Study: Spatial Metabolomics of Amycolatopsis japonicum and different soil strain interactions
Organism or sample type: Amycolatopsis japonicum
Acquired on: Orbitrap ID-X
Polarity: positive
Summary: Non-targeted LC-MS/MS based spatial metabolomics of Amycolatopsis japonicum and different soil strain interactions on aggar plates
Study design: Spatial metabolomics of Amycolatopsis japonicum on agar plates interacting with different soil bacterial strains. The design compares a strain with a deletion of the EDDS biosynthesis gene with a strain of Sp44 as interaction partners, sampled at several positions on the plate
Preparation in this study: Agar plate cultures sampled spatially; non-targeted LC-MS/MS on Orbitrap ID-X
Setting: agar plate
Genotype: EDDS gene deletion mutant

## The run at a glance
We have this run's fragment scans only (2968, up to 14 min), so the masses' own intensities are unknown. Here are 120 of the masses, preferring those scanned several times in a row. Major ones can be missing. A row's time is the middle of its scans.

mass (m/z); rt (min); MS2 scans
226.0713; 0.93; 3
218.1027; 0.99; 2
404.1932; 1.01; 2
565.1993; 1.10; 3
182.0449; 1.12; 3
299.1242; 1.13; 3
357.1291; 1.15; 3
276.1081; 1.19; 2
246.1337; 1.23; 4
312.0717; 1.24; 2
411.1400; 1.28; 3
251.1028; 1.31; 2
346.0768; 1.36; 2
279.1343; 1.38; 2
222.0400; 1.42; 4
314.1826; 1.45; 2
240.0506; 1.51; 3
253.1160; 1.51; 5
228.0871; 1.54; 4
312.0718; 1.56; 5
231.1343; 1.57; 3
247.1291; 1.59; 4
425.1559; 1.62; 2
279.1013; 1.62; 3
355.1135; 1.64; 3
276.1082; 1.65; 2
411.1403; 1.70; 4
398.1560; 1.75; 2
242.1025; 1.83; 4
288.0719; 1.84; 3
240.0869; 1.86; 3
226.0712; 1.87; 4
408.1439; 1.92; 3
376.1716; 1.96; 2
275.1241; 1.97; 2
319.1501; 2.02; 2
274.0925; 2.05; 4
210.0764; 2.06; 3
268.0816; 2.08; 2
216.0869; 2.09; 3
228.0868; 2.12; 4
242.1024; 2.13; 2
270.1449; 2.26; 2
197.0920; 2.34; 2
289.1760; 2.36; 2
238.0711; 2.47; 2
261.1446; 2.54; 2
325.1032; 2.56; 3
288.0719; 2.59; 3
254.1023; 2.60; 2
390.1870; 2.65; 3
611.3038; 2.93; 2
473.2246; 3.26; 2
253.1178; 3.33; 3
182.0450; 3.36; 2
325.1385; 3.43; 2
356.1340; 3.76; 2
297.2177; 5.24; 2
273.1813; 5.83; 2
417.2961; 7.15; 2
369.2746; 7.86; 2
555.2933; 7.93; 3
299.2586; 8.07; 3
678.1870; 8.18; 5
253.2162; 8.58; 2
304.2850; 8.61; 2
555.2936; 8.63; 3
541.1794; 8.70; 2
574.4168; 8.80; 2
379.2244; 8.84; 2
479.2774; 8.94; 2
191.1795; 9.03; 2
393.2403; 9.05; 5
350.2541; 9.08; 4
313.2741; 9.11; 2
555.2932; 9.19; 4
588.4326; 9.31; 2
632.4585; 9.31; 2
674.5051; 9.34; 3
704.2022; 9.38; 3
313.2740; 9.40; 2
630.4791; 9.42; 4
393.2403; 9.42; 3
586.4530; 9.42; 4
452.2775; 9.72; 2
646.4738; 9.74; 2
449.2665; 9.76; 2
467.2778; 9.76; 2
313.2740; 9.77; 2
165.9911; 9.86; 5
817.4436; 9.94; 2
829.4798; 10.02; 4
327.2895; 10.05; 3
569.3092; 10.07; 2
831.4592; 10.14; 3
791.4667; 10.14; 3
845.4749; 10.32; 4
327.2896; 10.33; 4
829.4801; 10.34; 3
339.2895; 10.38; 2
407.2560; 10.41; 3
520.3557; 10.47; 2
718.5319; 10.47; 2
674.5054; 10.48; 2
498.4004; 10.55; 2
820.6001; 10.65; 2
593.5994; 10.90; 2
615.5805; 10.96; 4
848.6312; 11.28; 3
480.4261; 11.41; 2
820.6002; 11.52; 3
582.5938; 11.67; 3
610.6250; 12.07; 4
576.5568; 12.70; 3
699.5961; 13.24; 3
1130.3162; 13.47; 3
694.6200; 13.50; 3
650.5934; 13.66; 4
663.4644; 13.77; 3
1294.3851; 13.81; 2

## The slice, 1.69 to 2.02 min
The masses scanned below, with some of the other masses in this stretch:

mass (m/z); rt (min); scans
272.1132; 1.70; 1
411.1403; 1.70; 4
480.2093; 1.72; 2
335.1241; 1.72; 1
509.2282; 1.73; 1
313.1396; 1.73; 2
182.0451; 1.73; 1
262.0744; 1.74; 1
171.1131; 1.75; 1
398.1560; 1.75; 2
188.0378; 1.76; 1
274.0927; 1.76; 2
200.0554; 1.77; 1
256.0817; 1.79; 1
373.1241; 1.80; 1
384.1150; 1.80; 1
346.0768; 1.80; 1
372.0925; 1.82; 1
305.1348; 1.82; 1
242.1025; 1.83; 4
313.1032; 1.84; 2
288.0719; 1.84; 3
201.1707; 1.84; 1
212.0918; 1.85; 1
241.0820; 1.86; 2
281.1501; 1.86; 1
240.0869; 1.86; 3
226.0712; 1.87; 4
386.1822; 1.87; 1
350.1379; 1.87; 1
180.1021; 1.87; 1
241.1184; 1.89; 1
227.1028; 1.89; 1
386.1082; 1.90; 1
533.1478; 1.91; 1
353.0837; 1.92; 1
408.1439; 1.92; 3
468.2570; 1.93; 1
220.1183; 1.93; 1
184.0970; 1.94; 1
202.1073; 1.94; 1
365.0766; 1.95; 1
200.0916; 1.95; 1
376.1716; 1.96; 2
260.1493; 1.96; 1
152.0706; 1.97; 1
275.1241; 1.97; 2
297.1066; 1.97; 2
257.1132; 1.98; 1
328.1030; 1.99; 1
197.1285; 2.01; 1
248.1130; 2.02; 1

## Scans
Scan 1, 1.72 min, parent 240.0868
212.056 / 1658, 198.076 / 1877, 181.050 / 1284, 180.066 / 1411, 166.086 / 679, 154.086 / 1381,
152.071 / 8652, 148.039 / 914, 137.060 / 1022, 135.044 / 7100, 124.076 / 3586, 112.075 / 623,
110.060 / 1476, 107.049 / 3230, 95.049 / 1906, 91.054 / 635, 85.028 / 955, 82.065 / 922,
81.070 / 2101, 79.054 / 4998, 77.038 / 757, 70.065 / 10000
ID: Composition C11H14NO5+; not identified further. (p = 1.00).
Peaks: 70.065 = C4H8N+ | 77.038 = C6H5+ | 79.054 = C6H7+ | 81.070 = C6H9+ | 82.065 = C5H8N+ | 85.028 = C4H5O2+ | 91.054 = C7H7+ | 95.049 = C6H7O+ | 107.049 = C7H7O+ | 110.060 = C6H8NO+ | 112.075 = C6H10NO+ | 124.076 = C7H10NO+ | 135.044 = C8H7O2+ | 137.060 = C8H9O2+ | 148.039 = C8H6NO2+ loss of C3H8O3 | 152.071 = C8H10NO2+ loss of C3H4O3 | 154.086 = C8H12NO2+ loss of C3H2O3 | 166.086 = C9H12NO2+ loss of C2H2O3 | 180.066 = C9H10NO3+ loss of C2H4O2 | 181.050 = C9H9O4+ loss of C2H5NO | 198.076 = C9H12NO4+ loss of C2H2O | 212.056 = C9H10NO5+ loss of C2H4

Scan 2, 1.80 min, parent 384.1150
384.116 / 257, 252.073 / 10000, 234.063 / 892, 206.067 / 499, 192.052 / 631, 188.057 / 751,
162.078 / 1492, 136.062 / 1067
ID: Neutral formula C14H17N5O8 ([M+H]+); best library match S-N6-succinyladenosine, SMILES O=C(O)CC(Nc1ncnc2c1ncn2C1OC(CO)C(O)C1O)C(=O)O.
Peaks: 136.062 = C5H6N5+ protonated adenine | 162.078 = C7H8N5+ | 188.057 = C8H6N5O+ | 192.052 = C7H6N5O2+ | 206.067 = C8H8N5O2+ | 234.063 = C9H8N5O3+ | 252.073 = C9H10N5O4+ (*n1cnc2c(NC(CC(=O)O)C(=O)O)ncnc21) | 384.116 = precursor

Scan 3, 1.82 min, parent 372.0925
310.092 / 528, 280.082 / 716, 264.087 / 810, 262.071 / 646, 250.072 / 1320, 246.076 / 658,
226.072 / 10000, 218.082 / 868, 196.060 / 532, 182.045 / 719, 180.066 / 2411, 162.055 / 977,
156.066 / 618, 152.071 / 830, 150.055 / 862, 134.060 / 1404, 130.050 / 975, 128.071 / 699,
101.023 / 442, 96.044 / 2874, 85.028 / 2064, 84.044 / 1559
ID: Tentative composition C15H18NO10+. Another ion of the same compound would help confirm this. (p = 0.60).
Peaks: 84.044 = C4H6NO+ | 85.028 = C4H5O2+ | 96.044 = C5H6NO+ | 101.023 = C4H5O3+ | 128.071 = C6H10NO2+ | 130.050 = C5H8NO3+ | 134.060 = C8H8NO+ | 150.055 = C8H8NO2+ | 152.071 = C8H10NO2+ | 156.066 = C7H10NO3+ | 162.055 = C9H8NO2+ | 180.066 = C9H10NO3+ | 182.045 = C8H8NO4+ | 196.060 = C9H10NO4+ | 218.082 = C12H12NO3+ | 226.072 = C10H12NO5+ | 246.076 = C13H12NO4+ | 262.071 = C13H12NO5+ | 264.087 = C13H14NO5+ | 280.082 = C13H14NO6+ loss of C2H4O4 | 310.092 = C14H16NO7+ loss of CH2O3

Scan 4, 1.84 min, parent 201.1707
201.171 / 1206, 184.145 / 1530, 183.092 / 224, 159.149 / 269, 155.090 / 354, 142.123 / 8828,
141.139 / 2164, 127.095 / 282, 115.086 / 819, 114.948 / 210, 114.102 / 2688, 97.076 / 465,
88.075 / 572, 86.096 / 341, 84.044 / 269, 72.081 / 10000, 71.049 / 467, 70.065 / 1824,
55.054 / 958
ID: C9H21N4O+; most likely C9H20N4O as [M+H]+. No structure assigned. (p = 0.99).
Peaks: 55.054 = C4H7+ | 70.065 = C4H8N+ | 71.049 = C4H7O+ | 72.081 = C4H10N+ | 88.075 = C4H10NO+ | 97.076 = C5H9N2+ | 114.102 = C5H12N3+ loss of C4H9NO | 115.086 = C5H11N2O+ loss of C4H10N2 | 141.139 = C8H17N2+ loss of CH4N2O | 142.123 = C8H16NO+ loss of CH5N3 | 184.145 = C9H18N3O+ loss of NH3 | 201.171 = precursor

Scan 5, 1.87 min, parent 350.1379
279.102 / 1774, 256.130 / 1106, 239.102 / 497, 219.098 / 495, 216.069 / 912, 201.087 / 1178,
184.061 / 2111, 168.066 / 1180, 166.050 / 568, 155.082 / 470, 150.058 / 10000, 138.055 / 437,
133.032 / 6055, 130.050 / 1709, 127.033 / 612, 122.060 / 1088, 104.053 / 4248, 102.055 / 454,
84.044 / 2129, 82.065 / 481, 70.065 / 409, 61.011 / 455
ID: C13H24N3O6S+; most likely C13H23N3O6S as [M+H]+. No structure assigned. (p = 1.00).
Peaks: 61.011 = C2H5S+ | 70.065 = C4H8N+ | 82.065 = C5H8N+ | 84.044 = C4H6NO+ | 102.055 = C4H8NO2+ | 104.053 = C4H10NS+ | 122.060 = C7H8NO+ | 127.033 = C5H7N2S+ | 130.050 = C5H8NO3+ | 133.032 = C5H9O2S+ | 138.055 = C7H8NO2+ | 150.058 = C5H12NO2S+ | 155.082 = C7H11N2O2+ | 166.050 = C8H8NO3+ | 168.066 = C8H10NO3+ | 184.061 = C8H10NO4+ | 201.087 = C8H13N2O4+ | 216.069 = C9H14NO3S+ | 219.098 = C8H15N2O5+ | 239.102 = C11H15N2O4+
Structure candidates for C13H23N3O6S [M+H]+, most likely first: CSCCC(NC(=O)CCC(NC(=O)C(C)N)C(=O)O)C(=O)O (in silico) (0.22) | not listed (0.78)

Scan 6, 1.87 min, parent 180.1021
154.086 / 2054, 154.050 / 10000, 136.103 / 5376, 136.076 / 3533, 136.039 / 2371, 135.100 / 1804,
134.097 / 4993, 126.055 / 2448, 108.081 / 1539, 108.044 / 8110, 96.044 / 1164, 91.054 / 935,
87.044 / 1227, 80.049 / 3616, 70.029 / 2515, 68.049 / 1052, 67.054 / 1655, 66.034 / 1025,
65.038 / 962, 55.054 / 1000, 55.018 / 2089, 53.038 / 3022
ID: C10H14NO2+; most likely C10H13NO2 as [M+H]+. No structure assigned. (p = 0.85).
Peaks: 53.038 = C4H5+ | 55.018 = C3H3O+ | 55.054 = C4H7+ | 65.038 = C5H5+ | 66.034 = C4H4N+ | 67.054 = C5H7+ | 68.049 = C4H6N+ | 70.029 = C3H4NO+ | 80.049 = C5H6N+ | 87.044 = C4H7O2+ loss of C6H7N | 91.054 = C7H7+ loss of C3H7NO2 | 96.044 = C5H6NO+ loss of C5H8O | 108.044 = C6H6NO+ loss of C4H8O | 108.081 = C7H10N+ loss of C3H4O2 | 126.055 = C6H8NO2+ loss of C4H6 | 134.097 = C9H12N+ loss of CH2O2 | 136.039 = C7H6NO2+ loss of C3H8 | 136.076 = C8H10NO+ loss of C2H4O | 154.086 = C8H12NO2+ loss of C2H2
Structure candidates for C10H13NO2 [M+H]+, most likely first: fusaric acid, CCCCc1ccc(C(=O)O)nc1 (0.15) | not listed (0.85)

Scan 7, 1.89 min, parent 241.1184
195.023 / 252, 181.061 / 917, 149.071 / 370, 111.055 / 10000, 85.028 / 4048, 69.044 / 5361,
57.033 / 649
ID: C11H17N2O4+; most likely C11H16N2O4 as [M+H]+. No structure assigned. (p = 0.79).
Peaks: 57.033 = C3H5O+ | 69.044 = C3H5N2+ | 85.028 = C4H5O2+ | 111.055 = C5H7N2O+ | 181.061 = C8H9N2O3+ loss of C3H8O

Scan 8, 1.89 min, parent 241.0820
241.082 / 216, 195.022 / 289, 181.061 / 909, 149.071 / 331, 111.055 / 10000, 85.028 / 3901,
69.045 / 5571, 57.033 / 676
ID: Composition C10H13N2O5+; not identified further. (p = 0.99).
Peaks: 57.033 = C3H5O+ | 69.045 = C3H5N2+ | 85.028 = C4H5O2+ | 111.055 = C5H7N2O+ | 181.061 = C8H9N2O3+ loss of C2H4O2 | 241.082 = precursor

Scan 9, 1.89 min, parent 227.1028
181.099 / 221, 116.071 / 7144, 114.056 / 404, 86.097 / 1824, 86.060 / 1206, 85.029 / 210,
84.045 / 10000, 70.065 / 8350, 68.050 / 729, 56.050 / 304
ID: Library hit: PyroGlu-Pro; C10H14N2O4; [M+H]+; C1(C(=O)N2CCCC2C(=O)O)CCC(=O)N1.
Peaks: 56.050 = C3H6N+ | 70.065 = C4H8N+ pyrrolinium (proline/pyrrolidine immonium) | 84.045 = C4H6NO+ (*C1CCC(=O)N1) | 116.071 = C5H10NO2+

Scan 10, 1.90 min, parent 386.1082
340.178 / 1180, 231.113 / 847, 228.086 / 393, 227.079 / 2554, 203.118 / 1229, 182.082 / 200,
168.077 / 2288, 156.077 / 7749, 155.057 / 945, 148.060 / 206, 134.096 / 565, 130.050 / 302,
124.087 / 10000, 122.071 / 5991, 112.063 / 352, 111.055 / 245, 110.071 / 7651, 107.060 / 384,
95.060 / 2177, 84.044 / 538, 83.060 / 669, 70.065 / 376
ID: Tentative composition C16H20NO10+. This scan alone may not settle the call. Some main peaks are unassigned, so the spectrum may be mixed.

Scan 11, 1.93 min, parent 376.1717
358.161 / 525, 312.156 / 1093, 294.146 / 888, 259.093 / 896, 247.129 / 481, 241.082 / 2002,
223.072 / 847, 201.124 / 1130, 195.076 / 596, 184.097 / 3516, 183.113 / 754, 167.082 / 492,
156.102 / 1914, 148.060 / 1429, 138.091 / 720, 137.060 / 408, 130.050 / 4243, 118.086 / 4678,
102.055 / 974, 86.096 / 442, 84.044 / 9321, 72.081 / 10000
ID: C15H26N3O8+; most likely C15H25N3O8 as [M+H]+. No structure assigned. (p = 1.00).
Peaks: 72.081 = C4H10N+ | 84.044 = C4H6NO+ | 86.096 = C5H12N+ | 102.055 = C4H8NO2+ | 118.086 = C5H12NO2+ | 130.050 = C5H8NO3+ | 137.060 = C8H9O2+ | 138.091 = C8H12NO+ | 148.060 = C5H10NO4+ | 156.102 = C8H14NO2+ | 167.082 = C8H11N2O2+ | 183.113 = C9H15N2O2+ | 184.097 = C9H14NO3+ | 195.076 = C9H11N2O3+ | 201.124 = C9H17N2O3+ | 241.082 = C10H13N2O5+ | 247.129 = C10H19N2O5+ | 259.093 = C10H15N2O6+ | 358.161 = C15H24N3O7+ loss of H2O
Structure candidates for C15H25N3O8 [M+H]+, most likely first: Glu-Glu-Val, CC(C)C(NC(=O)C(CCC(=O)O)NC(=O)C(N)CCC(=O)O)C(=O)O (0.06) | CC(C)C(NC(=O)CCC(N)C(=O)NC(CCC(=O)O)C(=O)O)C(=O)O (in silico) (0.05) | not listed (0.89)

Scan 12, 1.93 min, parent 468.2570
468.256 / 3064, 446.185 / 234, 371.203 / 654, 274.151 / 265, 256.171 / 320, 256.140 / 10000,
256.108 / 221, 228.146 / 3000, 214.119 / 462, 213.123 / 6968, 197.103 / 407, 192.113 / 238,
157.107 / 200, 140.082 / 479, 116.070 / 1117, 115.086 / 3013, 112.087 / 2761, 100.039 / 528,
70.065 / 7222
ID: C20H34N7O6+; most likely C20H33N7O6 as [M+H]+. No structure assigned. (p = 1.00).
Peaks: 70.065 = C4H8N+ | 100.039 = C4H6NO2+ | 112.087 = C5H10N3+ | 115.086 = C5H11N2O+ | 116.070 = C5H10NO2+ | 140.082 = C6H10N3O+ | 197.103 = C8H13N4O2+ | 213.123 = C10H17N2O3+ | 214.119 = C9H16N3O3+ | 228.146 = C9H18N5O2+ | 256.140 = C10H18N5O3+ | 371.203 = C15H27N6O5+ loss of C5H7NO | 468.256 = precursor

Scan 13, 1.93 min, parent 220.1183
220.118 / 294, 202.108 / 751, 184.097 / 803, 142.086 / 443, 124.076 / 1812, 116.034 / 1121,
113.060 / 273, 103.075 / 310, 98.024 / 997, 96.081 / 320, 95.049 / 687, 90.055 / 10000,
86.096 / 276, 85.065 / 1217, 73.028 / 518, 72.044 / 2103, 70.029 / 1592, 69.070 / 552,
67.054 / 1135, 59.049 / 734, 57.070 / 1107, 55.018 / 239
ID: Level 2: pantothenic acid | C9H17NO5 | [M+H]+ | CC(C)(CO)C(O)C(=O)NCCC(=O)O.
Peaks: 55.018 = C3H3O+ | 57.070 = C4H9+ | 59.049 = C3H7O+ | 67.054 = C5H7+ | 69.070 = C5H9+ | 70.029 = C3H4NO+ | 72.044 = C3H6NO+ | 73.028 = C3H5O2+ | 85.065 = C5H9O+ | 86.096 = C5H12N+ | 90.055 = C3H8NO2+ | 95.049 = C6H7O+ | 96.081 = C6H10N+ | 98.024 = C4H4NO2+ | 103.075 = C5H11O2+ (*C(O)C(C)(C)CO) | 113.060 = C6H9O2+ | 116.034 = C4H6NO3+ (*C(=O)NCCC(=O)O) | 124.076 = C7H10NO+ | 142.086 = C7H12NO2+ loss of C2H6O3 | 184.097 = C9H14NO3+ loss of 2 H2O | 202.108 = C9H16NO4+ loss of H2O | 220.118 = precursor

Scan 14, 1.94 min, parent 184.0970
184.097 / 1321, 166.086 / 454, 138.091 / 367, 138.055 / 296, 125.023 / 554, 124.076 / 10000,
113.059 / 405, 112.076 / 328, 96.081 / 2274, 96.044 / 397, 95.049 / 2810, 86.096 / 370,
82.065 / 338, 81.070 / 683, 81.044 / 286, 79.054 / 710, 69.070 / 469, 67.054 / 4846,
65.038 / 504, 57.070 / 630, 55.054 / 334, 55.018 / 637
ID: Comes out with scan 13, and the two masses fit one molecule, C9H17NO5, as [M+H]+ there and [M+H-2H2O]+ here. That would make the ion C9H14NO3+.
Peaks: 55.018 = C3H3O+ | 57.070 = C4H9+ | 65.038 = C5H5+ | 67.054 = C5H7+ | 69.070 = C5H9+ | 79.054 = C6H7+ | 81.070 = C6H9+ | 95.049 = C6H7O+ loss of C3H7NO2 | 96.081 = C6H10N+ loss of C3H4O3 | 113.059 = C6H9O2+ loss of C3H5NO | 124.076 = C7H10NO+ loss of C2H4O2 | 125.023 = C6H5O3+ loss of C3H9N | 166.086 = C9H12NO2+ loss of H2O | 184.097 = precursor

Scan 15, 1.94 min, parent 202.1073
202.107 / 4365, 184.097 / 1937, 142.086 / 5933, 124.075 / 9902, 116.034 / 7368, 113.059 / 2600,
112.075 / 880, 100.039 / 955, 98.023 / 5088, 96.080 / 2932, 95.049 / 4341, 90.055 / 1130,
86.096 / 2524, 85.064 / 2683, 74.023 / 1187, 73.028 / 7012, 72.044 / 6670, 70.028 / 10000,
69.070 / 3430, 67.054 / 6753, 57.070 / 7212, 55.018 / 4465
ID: Appears at about the same time as scan 13, and the two masses fit one molecule, C9H17NO5, as [M+H]+ there and [M+H-H2O]+ here. So this ion is probably C9H16NO4+.
Peaks: 55.018 = C3H3O+ | 57.070 = C4H9+ | 67.054 = C5H7+ | 69.070 = C5H9+ | 70.028 = C3H4NO+ | 72.044 = C3H6NO+ | 73.028 = C3H5O2+ | 74.023 = C2H4NO2+ | 85.064 = C5H9O+ | 86.096 = C5H12N+ | 90.055 = C3H8NO2+ | 95.049 = C6H7O+ | 96.080 = C6H10N+ | 98.023 = C4H4NO2+ | 100.039 = C4H6NO2+ | 112.075 = C6H10NO+ loss of C3H6O3 | 113.059 = C6H9O2+ loss of C3H7NO2 | 116.034 = C4H6NO3+ loss of C5H10O | 124.075 = C7H10NO+ loss of C2H6O3 | 142.086 = C7H12NO2+ loss of C2H4O2 | 184.097 = C9H14NO3+ loss of H2O | 202.107 = precursor

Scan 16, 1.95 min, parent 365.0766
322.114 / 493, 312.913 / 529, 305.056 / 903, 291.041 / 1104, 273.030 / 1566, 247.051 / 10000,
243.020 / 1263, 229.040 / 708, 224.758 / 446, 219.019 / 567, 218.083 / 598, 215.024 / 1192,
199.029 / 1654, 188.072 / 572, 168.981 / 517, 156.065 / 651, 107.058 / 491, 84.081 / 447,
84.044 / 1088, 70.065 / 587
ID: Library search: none. No confident formula. Low-mass fragments fit 156.065 C7H10NO3+, 84.044 C4H6NO+, 70.065 C4H8N+.

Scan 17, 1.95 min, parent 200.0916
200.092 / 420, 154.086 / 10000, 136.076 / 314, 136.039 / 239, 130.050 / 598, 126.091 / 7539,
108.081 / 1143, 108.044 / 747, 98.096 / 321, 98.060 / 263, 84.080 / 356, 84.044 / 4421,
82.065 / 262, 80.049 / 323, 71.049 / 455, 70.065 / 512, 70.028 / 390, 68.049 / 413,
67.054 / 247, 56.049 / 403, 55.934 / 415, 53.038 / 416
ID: Composition C9H14NO4+; not identified further. (p = 0.99).
Peaks: 53.038 = C4H5+ | 56.049 = C3H6N+ | 68.049 = C4H6N+ | 70.065 = C4H8N+ | 71.049 = C4H7O+ | 84.044 = C4H6NO+ | 108.044 = C6H6NO+ loss of C3H8O3 | 108.081 = C7H10N+ loss of C2H4O4 | 126.091 = C7H12NO+ loss of C2H2O3 | 130.050 = C5H8NO3+ loss of C4H6O | 154.086 = C8H12NO2+ loss of CH2O2 | 200.092 = precursor

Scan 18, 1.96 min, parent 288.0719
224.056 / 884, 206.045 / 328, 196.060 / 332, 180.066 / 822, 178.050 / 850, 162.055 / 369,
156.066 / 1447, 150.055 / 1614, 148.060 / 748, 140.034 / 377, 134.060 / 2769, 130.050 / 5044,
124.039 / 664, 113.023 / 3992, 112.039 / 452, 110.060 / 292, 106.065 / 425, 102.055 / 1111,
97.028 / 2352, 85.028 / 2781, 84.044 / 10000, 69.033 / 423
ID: Tentative composition C11H14NO8+. (p = 0.81).
Peaks: 69.033 = C4H5O+ | 84.044 = C4H6NO+ | 85.028 = C4H5O2+ | 97.028 = C5H5O2+ | 102.055 = C4H8NO2+ | 106.065 = C7H8N+ | 112.039 = C5H6NO2+ | 113.023 = C5H5O3+ | 124.039 = C6H6NO2+ | 130.050 = C5H8NO3+ | 134.060 = C8H8NO+ | 148.060 = C5H10NO4+ | 150.055 = C8H8NO2+ | 156.066 = C7H10NO3+ | 178.050 = C9H8NO3+ | 180.066 = C9H10NO3+ | 224.056 = C10H10NO5+ loss of CH2O2 + H2O

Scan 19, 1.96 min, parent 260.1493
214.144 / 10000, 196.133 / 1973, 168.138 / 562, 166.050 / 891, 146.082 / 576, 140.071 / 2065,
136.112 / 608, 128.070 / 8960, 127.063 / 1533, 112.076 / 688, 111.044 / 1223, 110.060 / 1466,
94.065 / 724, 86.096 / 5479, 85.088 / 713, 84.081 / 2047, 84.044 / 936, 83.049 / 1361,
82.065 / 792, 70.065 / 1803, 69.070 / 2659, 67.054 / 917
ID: C12H22NO5+; most likely C12H21NO5 as [M+H]+. No structure assigned. (p = 0.97). Likely class: Carboxylic acids and derivatives.
Peaks: 67.054 = C5H7+ | 69.070 = C5H9+ | 70.065 = C4H8N+ | 82.065 = C5H8N+ | 83.049 = C5H7O+ | 84.044 = C4H6NO+ | 84.081 = C5H10N+ | 86.096 = C5H12N+ | 94.065 = C6H8N+ | 110.060 = C6H8NO+ | 111.044 = C6H7O2+ | 112.076 = C6H10NO+ | 128.070 = C6H10NO2+ | 136.112 = C9H14N+ | 140.071 = C7H10NO2+ | 146.082 = C6H12NO3+ | 168.138 = C10H18NO+ loss of C2H4O4 | 196.133 = C11H18NO2+ loss of CH2O2 + H2O | 214.144 = C11H20NO3+ loss of CH2O2
Structure candidates for C12H21NO5 [M+H]+, most likely first: CC(=O)C(CCC(=O)O)NC(CC(C)C)C(=O)O (in silico) (0.10) | not listed (0.90)

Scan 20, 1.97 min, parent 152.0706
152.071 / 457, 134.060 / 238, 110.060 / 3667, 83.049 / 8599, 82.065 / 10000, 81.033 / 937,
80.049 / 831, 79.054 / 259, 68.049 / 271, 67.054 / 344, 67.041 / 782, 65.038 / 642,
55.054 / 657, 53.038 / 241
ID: Composition C8H10NO2+; not identified further. (p = 1.00). Likely class: Furans.
Peaks: 55.054 = C4H7+ loss of C4H3NO2 | 65.038 = C5H5+ loss of C3H5NO2 | 80.049 = C5H6N+ loss of C3H4O2 | 81.033 = C5H5O+ loss of C3H5NO | 82.065 = C5H8N+ loss of C3H2O2 | 83.049 = C5H7O+ loss of C3H3NO | 110.060 = C6H8NO+ loss of C2H2O | 152.071 = precursor

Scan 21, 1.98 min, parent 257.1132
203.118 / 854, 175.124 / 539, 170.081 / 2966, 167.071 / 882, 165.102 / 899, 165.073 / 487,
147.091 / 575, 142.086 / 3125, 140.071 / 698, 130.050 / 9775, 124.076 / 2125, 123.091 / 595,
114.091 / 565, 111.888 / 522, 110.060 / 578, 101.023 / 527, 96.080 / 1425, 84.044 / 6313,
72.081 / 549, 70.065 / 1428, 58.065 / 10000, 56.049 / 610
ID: Composition C11H17N2O5+; not identified further. (p = 0.96).
Peaks: 56.049 = C3H6N+ | 58.065 = C3H8N+ | 70.065 = C4H8N+ | 72.081 = C4H10N+ | 84.044 = C4H6NO+ | 96.080 = C6H10N+ | 101.023 = C4H5O3+ | 110.060 = C6H8NO+ | 114.091 = C6H12NO+ | 123.091 = C7H11N2+ | 124.076 = C7H10NO+ | 130.050 = C5H8NO3+ | 140.071 = C7H10NO2+ | 142.086 = C7H12NO2+ | 147.091 = C9H11N2+ | 165.102 = C9H13N2O+ loss of C2H4O4 | 167.071 = C9H11O3+ loss of C2H6N2O2 | 170.081 = C8H12NO3+ loss of C3H5NO2

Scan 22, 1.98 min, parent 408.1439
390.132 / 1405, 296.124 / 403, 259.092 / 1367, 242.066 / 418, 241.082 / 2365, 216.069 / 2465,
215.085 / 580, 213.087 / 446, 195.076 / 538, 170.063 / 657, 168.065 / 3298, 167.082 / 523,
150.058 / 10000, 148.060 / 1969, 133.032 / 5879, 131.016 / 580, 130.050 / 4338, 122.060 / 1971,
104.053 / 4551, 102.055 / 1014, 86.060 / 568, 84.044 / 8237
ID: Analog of gamma-Glutamylmethionine (CSCCC(N=C(O)CCC(N)C(=O)O)C(=O)O); mass difference +129.0426, +C5H7NO3. Ion C15H26N3O8S+, neutral C15H25N3O8S. Most simply a glutamyl residue added, position undetermined. The link is tentative.
Peaks: 84.044 = C4H6NO+ | 86.060 = C4H8NO+ | 102.055 = C4H8NO2+ | 104.053 = C4H10NS+ | 122.060 = C7H8NO+ | 130.050 = C5H8NO3+ | 131.016 = C5H7O2S+ | 133.032 = C5H9O2S+ | 150.058 = C5H12NO2S+ | 168.065 = C8H10NO3+ | 170.063 = C8H12NOS+ | 213.087 = C9H13N2O4+ | 216.069 = C9H14NO3S+ | 259.092 = C10H15N2O6+ | 390.132 = C15H24N3O7S+ loss of H2O

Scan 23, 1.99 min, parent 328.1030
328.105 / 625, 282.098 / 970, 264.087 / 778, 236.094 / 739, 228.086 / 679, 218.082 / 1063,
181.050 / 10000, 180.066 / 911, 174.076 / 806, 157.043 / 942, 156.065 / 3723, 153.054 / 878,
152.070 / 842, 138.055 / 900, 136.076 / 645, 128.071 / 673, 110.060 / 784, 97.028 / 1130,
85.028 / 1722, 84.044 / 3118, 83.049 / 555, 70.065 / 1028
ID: C14H18NO8+; most likely C14H17NO8 as [M+H]+. No structure assigned. (p = 0.95). Likely class: Carboxylic acids and derivatives.
Peaks: 70.065 = C4H8N+ | 83.049 = C5H7O+ | 84.044 = C4H6NO+ | 85.028 = C4H5O2+ | 97.028 = C5H5O2+ | 110.060 = C6H8NO+ | 128.071 = C6H10NO2+ | 136.076 = C8H10NO+ | 138.055 = C7H8NO2+ | 152.070 = C8H10NO2+ | 153.054 = C8H9O3+ | 156.065 = C7H10NO3+ | 174.076 = C7H12NO4+ | 180.066 = C9H10NO3+ | 181.050 = C9H9O4+ | 218.082 = C12H12NO3+ | 228.086 = C10H14NO5+ | 264.087 = C13H14NO5+ loss of CH2O2 + H2O | 282.098 = C13H16NO6+ loss of CH2O2 | 328.105 = precursor

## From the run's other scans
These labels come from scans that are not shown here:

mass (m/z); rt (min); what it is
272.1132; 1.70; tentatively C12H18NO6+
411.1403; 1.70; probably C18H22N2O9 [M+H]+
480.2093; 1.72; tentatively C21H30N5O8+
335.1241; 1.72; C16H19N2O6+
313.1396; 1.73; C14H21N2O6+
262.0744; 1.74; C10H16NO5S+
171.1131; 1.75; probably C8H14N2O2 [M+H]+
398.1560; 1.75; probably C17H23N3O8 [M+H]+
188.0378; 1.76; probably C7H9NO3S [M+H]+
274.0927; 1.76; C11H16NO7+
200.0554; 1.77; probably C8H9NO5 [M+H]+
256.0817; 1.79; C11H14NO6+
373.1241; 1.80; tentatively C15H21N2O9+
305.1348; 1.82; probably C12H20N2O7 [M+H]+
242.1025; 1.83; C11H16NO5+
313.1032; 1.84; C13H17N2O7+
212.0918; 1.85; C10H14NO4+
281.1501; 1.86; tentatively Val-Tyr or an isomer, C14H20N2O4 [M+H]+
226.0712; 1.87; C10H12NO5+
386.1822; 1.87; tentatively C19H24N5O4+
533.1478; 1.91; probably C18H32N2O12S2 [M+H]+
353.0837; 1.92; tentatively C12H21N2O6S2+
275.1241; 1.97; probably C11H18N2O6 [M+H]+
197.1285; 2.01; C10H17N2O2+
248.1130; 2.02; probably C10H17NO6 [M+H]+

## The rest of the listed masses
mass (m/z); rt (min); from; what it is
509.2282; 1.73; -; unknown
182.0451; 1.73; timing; probably [M+H-H2O]+ of the molecule that gives 200.0554 (C8H9NO5)
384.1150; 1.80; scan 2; putatively S-N6-succinyladenosine, C14H17N5O8 [M+H]+
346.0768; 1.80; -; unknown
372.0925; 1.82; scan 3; tentatively C15H18NO10+
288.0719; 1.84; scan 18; tentatively C11H14NO8+
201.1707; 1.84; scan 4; probably C9H20N4O [M+H]+
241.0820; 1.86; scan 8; C10H13N2O5+
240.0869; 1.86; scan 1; C11H14NO5+
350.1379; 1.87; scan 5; probably C13H23N3O6S [M+H]+
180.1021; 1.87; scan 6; probably C10H13NO2 [M+H]+
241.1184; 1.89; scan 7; probably C11H16N2O4 [M+H]+
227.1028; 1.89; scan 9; putatively PyroGlu-Pro, C10H14N2O4 [M+H]+
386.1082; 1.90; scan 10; tentatively C16H20NO10+ (the spectrum may be mixed)
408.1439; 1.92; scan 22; C15H26N3O8S+
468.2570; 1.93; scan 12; probably C20H33N7O6 [M+H]+
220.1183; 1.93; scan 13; putatively pantothenic acid, C9H17NO5 [M+H]+
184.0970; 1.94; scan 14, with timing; probably [M+H-2H2O]+ of the molecule that gives 220.1183 (putatively pantothenic acid)
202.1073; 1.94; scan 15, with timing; probably [M+H-H2O]+ of the molecule that gives 220.1183 (putatively pantothenic acid)
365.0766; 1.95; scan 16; unknown
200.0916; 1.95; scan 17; C9H14NO4+
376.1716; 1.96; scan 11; probably C15H25N3O8 [M+H]+
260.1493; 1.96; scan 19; probably C12H21NO5 [M+H]+
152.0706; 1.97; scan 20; C8H10NO2+
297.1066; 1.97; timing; probably [M+Na]+ of the molecule that gives 275.1241 (C11H18N2O6)
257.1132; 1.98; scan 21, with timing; probably [M+H-H2O]+ of the molecule that gives 275.1241 (C11H18N2O6)
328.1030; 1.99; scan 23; probably C14H17NO8 [M+H]+

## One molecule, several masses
- At 1.77 min, 2 masses probably come from one molecule, C8H9NO5: 200.0554 [M+H]+ and 182.0451 [M+H-H2O]+.
- At 1.93 min, 3 masses probably come from one molecule, putatively pantothenic acid (C9H17NO5): 220.1183 [M+H]+, 202.1073 [M+H-H2O]+ and 184.0970 [M+H-2H2O]+.
- At 1.97 min, 3 masses probably come from one molecule, C11H18N2O6: 275.1241 [M+H]+, 297.1066 [M+Na]+ and 257.1132 [M+H-H2O]+.